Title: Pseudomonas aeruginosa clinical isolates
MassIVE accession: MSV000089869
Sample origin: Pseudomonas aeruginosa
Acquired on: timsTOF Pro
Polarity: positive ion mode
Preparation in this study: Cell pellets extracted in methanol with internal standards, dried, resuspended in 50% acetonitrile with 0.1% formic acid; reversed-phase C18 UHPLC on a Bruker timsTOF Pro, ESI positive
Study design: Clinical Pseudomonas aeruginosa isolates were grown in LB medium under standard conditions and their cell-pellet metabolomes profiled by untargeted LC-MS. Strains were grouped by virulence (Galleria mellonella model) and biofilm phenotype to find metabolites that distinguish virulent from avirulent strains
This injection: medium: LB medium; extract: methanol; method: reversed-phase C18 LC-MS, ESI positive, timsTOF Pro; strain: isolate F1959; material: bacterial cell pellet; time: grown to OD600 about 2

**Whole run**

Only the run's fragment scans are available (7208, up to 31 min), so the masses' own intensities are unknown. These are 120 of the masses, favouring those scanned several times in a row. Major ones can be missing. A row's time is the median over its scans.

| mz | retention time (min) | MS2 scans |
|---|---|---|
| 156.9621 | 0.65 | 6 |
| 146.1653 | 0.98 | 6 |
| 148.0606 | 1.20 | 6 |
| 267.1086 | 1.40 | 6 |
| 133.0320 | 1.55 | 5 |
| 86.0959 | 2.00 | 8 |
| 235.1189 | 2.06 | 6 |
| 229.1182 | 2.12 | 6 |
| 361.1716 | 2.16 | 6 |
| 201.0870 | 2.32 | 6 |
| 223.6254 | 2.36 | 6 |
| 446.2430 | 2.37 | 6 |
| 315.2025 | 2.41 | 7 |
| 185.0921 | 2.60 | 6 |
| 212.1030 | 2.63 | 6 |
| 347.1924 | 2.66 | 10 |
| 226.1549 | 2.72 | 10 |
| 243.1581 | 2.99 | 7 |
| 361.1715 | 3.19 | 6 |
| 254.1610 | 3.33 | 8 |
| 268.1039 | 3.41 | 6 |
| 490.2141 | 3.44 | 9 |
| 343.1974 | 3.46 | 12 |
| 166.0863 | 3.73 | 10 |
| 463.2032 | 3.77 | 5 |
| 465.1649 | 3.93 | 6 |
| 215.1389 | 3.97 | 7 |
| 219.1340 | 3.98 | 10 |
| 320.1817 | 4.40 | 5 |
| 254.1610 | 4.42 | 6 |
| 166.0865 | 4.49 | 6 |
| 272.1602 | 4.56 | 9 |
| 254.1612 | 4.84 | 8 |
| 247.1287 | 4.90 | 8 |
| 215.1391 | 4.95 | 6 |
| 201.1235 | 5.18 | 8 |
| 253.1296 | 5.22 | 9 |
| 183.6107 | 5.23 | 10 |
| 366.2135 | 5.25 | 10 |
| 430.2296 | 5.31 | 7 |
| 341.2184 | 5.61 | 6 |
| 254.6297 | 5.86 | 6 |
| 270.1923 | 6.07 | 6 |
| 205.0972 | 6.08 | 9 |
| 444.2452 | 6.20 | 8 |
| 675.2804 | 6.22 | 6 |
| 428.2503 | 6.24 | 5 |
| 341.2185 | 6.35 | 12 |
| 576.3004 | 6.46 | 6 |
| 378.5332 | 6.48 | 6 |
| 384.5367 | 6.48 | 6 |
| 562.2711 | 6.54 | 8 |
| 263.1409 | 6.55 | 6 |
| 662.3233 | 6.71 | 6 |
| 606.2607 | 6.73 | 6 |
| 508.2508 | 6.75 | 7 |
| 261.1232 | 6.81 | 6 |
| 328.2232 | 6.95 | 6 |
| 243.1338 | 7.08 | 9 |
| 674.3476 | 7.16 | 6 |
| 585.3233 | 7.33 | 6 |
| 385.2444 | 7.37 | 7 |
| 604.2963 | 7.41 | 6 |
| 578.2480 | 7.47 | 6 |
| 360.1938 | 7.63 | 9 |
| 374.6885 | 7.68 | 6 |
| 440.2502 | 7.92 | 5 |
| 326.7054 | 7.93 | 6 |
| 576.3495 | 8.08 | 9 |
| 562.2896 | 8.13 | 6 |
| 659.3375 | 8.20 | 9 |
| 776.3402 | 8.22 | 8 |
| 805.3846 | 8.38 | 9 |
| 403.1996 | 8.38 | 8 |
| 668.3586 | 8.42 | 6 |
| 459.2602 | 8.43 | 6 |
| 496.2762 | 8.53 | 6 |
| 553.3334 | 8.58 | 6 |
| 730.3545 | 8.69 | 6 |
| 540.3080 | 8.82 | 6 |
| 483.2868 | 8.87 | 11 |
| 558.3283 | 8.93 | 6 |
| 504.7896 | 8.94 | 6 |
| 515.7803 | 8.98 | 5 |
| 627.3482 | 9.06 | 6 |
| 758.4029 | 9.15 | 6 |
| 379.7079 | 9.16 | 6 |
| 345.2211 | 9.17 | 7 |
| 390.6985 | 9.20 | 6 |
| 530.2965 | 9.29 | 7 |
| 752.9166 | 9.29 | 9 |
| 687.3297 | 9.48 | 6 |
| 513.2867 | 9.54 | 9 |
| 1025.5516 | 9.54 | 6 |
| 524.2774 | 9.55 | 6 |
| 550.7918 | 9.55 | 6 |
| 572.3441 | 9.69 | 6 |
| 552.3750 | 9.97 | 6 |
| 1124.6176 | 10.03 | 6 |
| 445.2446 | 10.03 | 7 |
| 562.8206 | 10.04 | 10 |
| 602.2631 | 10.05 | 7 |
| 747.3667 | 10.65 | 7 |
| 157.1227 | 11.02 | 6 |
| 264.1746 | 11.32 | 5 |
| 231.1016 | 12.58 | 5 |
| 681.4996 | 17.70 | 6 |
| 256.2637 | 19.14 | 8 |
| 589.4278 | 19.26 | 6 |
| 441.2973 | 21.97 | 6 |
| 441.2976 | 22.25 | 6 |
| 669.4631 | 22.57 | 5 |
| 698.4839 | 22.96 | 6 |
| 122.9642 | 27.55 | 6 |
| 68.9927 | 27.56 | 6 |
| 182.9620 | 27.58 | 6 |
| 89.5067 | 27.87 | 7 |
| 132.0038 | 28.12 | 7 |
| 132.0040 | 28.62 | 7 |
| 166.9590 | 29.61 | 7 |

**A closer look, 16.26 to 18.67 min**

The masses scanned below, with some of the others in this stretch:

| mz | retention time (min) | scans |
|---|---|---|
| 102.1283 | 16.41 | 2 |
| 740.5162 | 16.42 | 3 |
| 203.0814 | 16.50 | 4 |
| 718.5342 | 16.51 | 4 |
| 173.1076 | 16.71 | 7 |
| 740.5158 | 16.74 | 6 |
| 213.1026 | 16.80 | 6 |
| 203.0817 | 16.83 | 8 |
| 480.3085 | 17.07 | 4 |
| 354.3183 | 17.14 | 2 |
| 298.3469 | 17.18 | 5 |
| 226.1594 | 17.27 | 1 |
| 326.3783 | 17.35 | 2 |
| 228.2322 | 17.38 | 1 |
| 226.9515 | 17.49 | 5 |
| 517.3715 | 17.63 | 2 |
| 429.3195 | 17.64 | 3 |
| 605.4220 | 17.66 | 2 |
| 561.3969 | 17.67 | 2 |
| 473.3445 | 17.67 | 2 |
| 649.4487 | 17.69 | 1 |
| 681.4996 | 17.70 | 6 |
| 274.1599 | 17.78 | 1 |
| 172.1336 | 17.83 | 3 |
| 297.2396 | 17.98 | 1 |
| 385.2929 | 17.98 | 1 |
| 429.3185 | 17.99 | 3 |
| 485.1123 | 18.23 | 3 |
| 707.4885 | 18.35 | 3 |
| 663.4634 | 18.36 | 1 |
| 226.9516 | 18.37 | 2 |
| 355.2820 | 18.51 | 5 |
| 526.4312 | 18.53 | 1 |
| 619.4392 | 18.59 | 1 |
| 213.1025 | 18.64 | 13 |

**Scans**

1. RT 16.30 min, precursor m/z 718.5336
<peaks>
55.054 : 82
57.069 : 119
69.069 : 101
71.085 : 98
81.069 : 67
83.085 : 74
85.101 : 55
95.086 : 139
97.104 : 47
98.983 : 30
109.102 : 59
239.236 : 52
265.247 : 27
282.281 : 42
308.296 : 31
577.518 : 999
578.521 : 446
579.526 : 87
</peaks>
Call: Best ion formula, uncertain: C39H77NO8P+. Confidence 0.80. Class: Glycerophospholipids. A better scan would help confirm this.
Annotated peaks: 577.518: C37H69O4+; 109.102: C8H13+; 95.086: C7H11+; 85.101: C6H13+; 83.085: C6H11+; 81.069: C6H9+; 71.085: C5H11+; 69.069: C5H9+; 57.069: C4H9+; 55.054: C4H7+

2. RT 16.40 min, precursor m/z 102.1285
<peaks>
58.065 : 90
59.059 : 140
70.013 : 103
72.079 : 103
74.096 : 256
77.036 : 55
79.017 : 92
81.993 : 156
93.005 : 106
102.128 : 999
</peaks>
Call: Precursor loses C2H4 to 74.096. Low-mass fragments fit 74.096 C4H12N+, 58.065 C3H8N+. No formula scored well. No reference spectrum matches.

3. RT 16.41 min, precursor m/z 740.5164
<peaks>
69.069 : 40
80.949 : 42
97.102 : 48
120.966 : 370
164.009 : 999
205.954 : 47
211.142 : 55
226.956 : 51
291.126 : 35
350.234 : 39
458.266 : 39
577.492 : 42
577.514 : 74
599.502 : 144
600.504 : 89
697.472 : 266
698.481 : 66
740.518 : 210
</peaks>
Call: A weak lead: PE 34:1, C39H76NO8P, [M+Na]+. A better scan would help confirm this. Confidence 0.69.
Annotated peaks: 740.518: C39H76NNaO8P+ precursor; 599.502: C37H68NaO4+; 164.009: C2H8NNaO4P+; 97.102: C7H13+; 69.069: C5H9+

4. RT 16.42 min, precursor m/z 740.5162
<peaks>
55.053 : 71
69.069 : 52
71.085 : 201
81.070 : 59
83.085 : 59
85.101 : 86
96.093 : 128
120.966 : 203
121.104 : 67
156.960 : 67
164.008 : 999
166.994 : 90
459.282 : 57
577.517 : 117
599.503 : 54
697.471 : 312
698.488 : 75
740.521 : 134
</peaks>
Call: A weak lead: PE 34:1, C39H76NO8P, [M+Na]+. A better scan would help confirm this. Confidence 0.68.
Annotated peaks: 740.521: C39H76NNaO8P+ precursor; 599.503: C37H68NaO4+; 164.008: C2H8NNaO4P+; 85.101: C6H13+; 83.085: C6H11+; 81.070: C6H9+; 71.085: C5H11+

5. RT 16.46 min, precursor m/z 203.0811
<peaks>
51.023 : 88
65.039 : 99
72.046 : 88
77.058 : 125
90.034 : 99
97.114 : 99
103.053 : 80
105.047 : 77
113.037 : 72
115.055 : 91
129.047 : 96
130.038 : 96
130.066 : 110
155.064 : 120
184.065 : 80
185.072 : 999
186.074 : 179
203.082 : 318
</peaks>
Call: [M+H]+ of C11H10N2O2; best candidate, uncertain: Vasicinone, O=c1c2ccccc2nc2n1CCC2O. Confidence 0.56. Class: Diazanaphthalenes.
Annotated peaks: 203.082: C11H11N2O2+ precursor; 185.072: C11H9N2O+ (loss of H2O); 130.066: C9H8N+ (loss of C2H3NO2); 115.055: C9H7+ (loss of C2H4N2O2); 90.034: C6H4N+; 65.039: C5H5+; 51.023: C4H3+
Chance of each structure for C11H10N2O2 [M+H]+: 0.56 Vasicinone, O=c1c2ccccc2nc2n1CCC2O; 0.44 not listed

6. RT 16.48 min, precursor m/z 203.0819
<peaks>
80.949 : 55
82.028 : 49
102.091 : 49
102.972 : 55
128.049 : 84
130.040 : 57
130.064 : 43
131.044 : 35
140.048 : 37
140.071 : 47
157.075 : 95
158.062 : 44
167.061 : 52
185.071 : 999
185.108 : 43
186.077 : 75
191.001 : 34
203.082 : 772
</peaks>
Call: [M+H]+ of C11H10N2O2, probably Vasicinone, O=c1c2ccccc2nc2n1CCC2O. Confidence 0.83. Class: Diazanaphthalenes. A better scan would help confirm this.
Annotated peaks: 203.082: C11H11N2O2+ precursor; 185.071: C11H9N2O+ (loss of H2O); 167.061: C11H7N2+ (loss of 2 H2O); 130.064: C9H8N+ (loss of C2H3NO2); 128.049: C9H6N+ (loss of C2H5NO2); 82.028: C4H4NO+
Chance of each structure for C11H10N2O2 [M+H]+: 0.83 Vasicinone, O=c1c2ccccc2nc2n1CCC2O; 0.17 not listed

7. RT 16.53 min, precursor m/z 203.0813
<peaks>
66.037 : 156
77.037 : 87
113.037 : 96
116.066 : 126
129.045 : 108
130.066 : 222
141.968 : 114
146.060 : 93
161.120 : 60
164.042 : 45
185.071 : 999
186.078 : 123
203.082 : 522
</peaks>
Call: [M+H]+ of C11H10N2O2, probably Vasicinone, O=c1c2ccccc2nc2n1CCC2O. Confidence 0.83. Class: Diazanaphthalenes. A better scan would help confirm this.
Annotated peaks: 203.082: C11H11N2O2+ precursor; 185.071: C11H9N2O+ (loss of H2O); 146.060: C9H8NO+ (loss of C2H3NO); 130.066: C9H8N+ (loss of C2H3NO2); 129.045: C8H5N2+ (loss of C3H6O2)
Chance of each structure for C11H10N2O2 [M+H]+: 0.83 Vasicinone, O=c1c2ccccc2nc2n1CCC2O; 0.17 not listed

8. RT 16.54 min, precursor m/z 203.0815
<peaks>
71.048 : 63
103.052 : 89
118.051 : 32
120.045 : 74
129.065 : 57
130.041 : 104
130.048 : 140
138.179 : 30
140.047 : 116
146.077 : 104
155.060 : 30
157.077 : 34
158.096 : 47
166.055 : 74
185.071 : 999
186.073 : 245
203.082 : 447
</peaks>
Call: [M+H]+ of C11H10N2O2, probably Vasicinone, O=c1c2ccccc2nc2n1CCC2O. Confidence 0.81. Class: Diazanaphthalenes. A better scan would help confirm this.
Annotated peaks: 203.082: C11H11N2O2+ precursor; 185.071: C11H9N2O+ (loss of H2O); 130.041: C9H6O+•; 120.045: C7H6NO+ (loss of C4H5NO)
Chance of each structure for C11H10N2O2 [M+H]+: 0.81 Vasicinone, O=c1c2ccccc2nc2n1CCC2O; 0.19 not listed

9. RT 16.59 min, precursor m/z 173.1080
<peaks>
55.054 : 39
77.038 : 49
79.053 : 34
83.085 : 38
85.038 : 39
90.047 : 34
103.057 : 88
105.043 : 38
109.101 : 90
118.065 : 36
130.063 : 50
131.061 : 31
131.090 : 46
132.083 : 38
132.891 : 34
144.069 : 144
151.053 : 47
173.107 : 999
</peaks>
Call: Best ion formula, uncertain: C11H13N2+.

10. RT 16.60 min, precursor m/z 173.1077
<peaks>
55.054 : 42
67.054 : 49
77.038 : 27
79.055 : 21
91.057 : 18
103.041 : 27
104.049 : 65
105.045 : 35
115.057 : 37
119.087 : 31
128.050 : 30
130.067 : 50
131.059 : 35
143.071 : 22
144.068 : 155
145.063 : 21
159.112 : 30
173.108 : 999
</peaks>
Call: Best ion formula, uncertain: C11H13N2+. Confidence 0.88.
Annotated peaks: 173.108: C11H13N2+ precursor; 144.068: C9H8N2+•; 128.050: C9H6N+ (loss of C2H7N); 105.045: C6H5N2+ (loss of C5H8); 104.049: C7H6N+ (loss of C4H7N); 79.055: C6H7+ (loss of C5H6N2); 77.038: C6H5+ (loss of C5H8N2); 67.054: C5H7+; 55.054: C4H7+

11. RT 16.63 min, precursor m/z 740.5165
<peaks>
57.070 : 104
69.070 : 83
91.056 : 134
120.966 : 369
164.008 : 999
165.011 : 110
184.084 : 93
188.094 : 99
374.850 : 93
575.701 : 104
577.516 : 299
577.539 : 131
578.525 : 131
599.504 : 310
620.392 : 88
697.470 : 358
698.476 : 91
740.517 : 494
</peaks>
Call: A weak lead: PE 34:1, C39H76NO8P, [M+Na]+. Another ion of the same compound would help confirm this. Confidence 0.56.
Annotated peaks: 740.517: C39H76NNaO8P+ precursor; 577.516: C35H70NaO4+; 164.008: C2H8NNaO4P+; 69.070: C5H9+; 57.070: C4H9+

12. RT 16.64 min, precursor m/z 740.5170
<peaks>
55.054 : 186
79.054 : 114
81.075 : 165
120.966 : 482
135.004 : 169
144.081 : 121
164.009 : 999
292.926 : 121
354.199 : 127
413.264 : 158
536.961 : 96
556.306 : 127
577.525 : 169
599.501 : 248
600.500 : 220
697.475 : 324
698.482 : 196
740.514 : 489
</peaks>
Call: A weak lead: PE 34:1, C39H76NO8P, [M+Na]+. Another ion of the same compound would help confirm this. Confidence 0.66.
Annotated peaks: 740.514: C39H76NNaO8P+ precursor; 600.500: C38H66NO4+; 599.501: C37H68NaO4+; 164.009: C2H8NNaO4P+; 144.081: C10H10N+; 79.054: C6H7+; 55.054: C4H7+

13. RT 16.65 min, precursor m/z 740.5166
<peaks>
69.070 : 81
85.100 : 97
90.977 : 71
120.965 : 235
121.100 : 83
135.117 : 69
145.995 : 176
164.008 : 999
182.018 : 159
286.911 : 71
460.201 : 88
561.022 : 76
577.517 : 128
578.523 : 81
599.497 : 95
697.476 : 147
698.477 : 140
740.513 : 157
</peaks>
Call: A weak lead: PE 34:1, C39H76NO8P, [M+Na]+. Another ion of the same compound would help confirm this. Confidence 0.64.
Annotated peaks: 740.513: C39H76NNaO8P+ precursor; 698.477: C36H70NNaO8P+ (loss of C3H6); 697.476: C37H71NaO8P+ (loss of C2H5N); 164.008: C2H8NNaO4P+; 135.117: C10H15+; 69.070: C5H9+

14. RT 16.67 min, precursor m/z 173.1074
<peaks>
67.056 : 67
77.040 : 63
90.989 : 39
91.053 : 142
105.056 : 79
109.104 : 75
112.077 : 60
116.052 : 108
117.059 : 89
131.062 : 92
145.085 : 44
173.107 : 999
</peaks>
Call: Best ion formula, uncertain: C11H13N2+.

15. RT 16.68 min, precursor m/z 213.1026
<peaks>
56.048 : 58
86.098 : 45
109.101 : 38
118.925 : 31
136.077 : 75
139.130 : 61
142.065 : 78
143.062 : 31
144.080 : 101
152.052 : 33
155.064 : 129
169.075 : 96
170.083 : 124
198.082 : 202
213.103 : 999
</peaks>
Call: C13H13N2O+; most likely C13H12N2O as [M+H]+. No structure assigned.

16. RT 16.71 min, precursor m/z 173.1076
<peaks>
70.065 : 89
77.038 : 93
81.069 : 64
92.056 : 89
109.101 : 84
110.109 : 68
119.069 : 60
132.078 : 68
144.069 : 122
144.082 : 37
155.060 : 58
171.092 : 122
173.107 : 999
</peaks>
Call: Best ion formula, uncertain: C11H13N2+.

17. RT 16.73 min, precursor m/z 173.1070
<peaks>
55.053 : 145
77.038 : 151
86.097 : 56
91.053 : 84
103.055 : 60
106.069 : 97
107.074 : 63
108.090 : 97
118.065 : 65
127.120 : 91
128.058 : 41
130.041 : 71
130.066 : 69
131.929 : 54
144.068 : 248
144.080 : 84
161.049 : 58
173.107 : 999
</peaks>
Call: Composition C11H13N2+; not identified further.

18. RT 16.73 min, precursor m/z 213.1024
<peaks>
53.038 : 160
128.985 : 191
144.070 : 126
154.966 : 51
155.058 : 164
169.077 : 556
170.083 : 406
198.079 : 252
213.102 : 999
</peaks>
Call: Composition C13H13N2O+; not identified further. A better scan would help confirm this.

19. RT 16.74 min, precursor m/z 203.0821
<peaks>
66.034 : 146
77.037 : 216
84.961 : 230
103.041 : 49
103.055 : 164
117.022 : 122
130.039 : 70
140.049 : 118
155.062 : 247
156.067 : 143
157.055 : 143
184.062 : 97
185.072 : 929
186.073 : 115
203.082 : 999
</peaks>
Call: [M+H]+ of C11H10N2O2; best candidate, uncertain: Vasicinone, O=c1c2ccccc2nc2n1CCC2O. Confidence 0.56. Class: Diazanaphthalenes.
Annotated peaks: 203.082: C11H11N2O2+ precursor; 185.072: C11H9N2O+ (loss of H2O); 140.049: C10H6N+ (loss of CH5NO2); 103.055: C8H7+; 66.034: C4H4N+
Chance of each structure for C11H10N2O2 [M+H]+: 0.56 Vasicinone, O=c1c2ccccc2nc2n1CCC2O; 0.44 not listed

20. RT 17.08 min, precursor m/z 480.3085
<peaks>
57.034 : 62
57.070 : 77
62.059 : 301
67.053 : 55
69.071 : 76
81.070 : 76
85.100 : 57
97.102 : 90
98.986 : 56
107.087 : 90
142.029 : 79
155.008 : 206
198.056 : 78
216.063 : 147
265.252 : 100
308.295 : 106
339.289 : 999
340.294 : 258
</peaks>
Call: [M+H]+ of LPE 18:1, C23H46NO7P (rule-based lipid annotation).
Annotated peaks: 339.289: C21H39O3+; 308.295: C20H38NO+; 265.252: C18H33O+; 216.063: C5H15NO6P+; 97.102: C7H13+; 81.070: C6H9+; 69.071: C5H9+; 57.070: C4H9+; 57.034: C3H5O+

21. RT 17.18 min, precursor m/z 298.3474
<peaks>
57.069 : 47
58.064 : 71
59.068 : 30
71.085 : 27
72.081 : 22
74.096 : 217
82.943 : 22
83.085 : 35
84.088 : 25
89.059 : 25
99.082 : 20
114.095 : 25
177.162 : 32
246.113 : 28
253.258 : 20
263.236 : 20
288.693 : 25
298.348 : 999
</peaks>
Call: Composition C20H44N+; not identified further. Confidence 0.98. Class: Organonitrogen compounds.
Annotated peaks: 298.348: C20H44N+ precursor; 83.085: C6H11+; 74.096: C4H12N+; 72.081: C4H10N+; 71.085: C5H11+; 57.069: C4H9+

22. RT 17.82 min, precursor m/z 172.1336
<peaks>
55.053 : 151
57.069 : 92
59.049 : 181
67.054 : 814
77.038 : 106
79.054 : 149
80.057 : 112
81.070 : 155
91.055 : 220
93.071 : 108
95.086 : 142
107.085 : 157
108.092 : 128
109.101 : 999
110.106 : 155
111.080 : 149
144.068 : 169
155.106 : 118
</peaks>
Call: Composition C9H18NO2+; not identified further. Confidence 1.00.
Annotated peaks: 155.106: C9H15O2+ (loss of NH3); 111.080: C7H11O+ (loss of C2H7NO); 109.101: C8H13+ (loss of CH5NO2); 107.085: C8H11+; 95.086: C7H11+ (loss of C2H7NO2); 91.055: C7H7+; 81.070: C6H9+ (loss of C3H9NO2); 79.054: C6H7+; 77.038: C6H5+; 67.054: C5H7+; 59.049: C3H7O+; 57.069: C4H9+

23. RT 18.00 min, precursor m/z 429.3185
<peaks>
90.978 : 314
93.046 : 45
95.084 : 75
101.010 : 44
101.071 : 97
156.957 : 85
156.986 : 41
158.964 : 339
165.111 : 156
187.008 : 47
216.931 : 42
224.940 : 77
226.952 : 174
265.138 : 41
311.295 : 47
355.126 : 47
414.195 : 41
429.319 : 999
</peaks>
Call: Low-mass fragments fit 101.071 C4H9N2O+. No formula scored well. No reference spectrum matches.

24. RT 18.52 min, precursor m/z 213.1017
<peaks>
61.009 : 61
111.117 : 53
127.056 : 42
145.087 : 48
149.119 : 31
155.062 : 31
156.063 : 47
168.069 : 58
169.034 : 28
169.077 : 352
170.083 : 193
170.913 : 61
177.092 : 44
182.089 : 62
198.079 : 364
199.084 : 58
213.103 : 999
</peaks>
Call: Composition C13H13N2O+; not identified further. A better scan would help confirm this.

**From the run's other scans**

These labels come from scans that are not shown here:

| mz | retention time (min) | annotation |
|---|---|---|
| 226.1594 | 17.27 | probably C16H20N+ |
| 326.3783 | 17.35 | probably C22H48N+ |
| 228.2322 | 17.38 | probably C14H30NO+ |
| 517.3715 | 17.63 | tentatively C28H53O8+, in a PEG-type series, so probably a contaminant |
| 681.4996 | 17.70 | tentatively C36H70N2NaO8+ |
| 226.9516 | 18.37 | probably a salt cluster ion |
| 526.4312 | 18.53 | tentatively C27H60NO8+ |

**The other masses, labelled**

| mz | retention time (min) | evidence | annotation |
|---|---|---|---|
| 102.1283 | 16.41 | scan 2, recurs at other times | unassigned (perhaps background, or a peak's tail) |
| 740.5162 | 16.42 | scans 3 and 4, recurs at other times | tentatively PE 34:1, C39H76NO8P [M+Na]+ (perhaps background, or a peak's tail) |
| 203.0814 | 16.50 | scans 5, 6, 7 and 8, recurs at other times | likely Vasicinone, C11H10N2O2 [M+H]+ (perhaps background, or a peak's tail) |
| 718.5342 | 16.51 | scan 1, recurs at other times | tentatively C39H77NO8P+ (perhaps background, or a peak's tail) |
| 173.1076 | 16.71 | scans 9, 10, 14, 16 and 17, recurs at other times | tentatively C11H13N2+ (perhaps background, or a peak's tail) |
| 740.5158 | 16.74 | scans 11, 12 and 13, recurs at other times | tentatively PE 34:1, C39H76NO8P [M+Na]+ (perhaps background, or a peak's tail) |
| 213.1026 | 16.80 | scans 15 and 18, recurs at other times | probably C13H12N2O [M+H]+ (perhaps background, or a peak's tail) |
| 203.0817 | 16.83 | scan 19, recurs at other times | tentatively Vasicinone, C11H10N2O2 [M+H]+ (perhaps background, or a peak's tail) |
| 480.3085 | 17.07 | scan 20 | LPE 18:1, C23H46NO7P [M+H]+ |
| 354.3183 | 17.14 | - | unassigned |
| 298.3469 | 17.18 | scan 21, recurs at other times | C20H44N+ (perhaps background, or a peak's tail) |
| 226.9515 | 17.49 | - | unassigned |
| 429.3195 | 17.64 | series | likely an ethoxylated polymer, one of a series with steps of C2H4O |
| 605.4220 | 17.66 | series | likely an ethoxylated polymer, one of a series with steps of C2H4O |
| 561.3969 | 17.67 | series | likely an ethoxylated polymer, one of a series with steps of C2H4O |
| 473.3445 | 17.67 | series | likely an ethoxylated polymer, one of a series with steps of C2H4O |
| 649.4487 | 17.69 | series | likely an ethoxylated polymer, one of a series with steps of C2H4O |
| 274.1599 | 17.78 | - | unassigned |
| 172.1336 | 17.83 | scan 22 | C9H18NO2+ |
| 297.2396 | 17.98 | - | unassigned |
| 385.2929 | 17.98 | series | likely an ethoxylated polymer, one of a series with steps of C2H4O |
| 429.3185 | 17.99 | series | likely an ethoxylated polymer, one of a series with steps of C2H4O |
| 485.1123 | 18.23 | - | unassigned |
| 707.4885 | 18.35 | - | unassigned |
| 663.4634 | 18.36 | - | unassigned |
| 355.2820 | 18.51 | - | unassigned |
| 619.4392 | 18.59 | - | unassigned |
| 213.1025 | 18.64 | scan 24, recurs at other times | probably C13H13N2O+ (perhaps background, or a peak's tail) |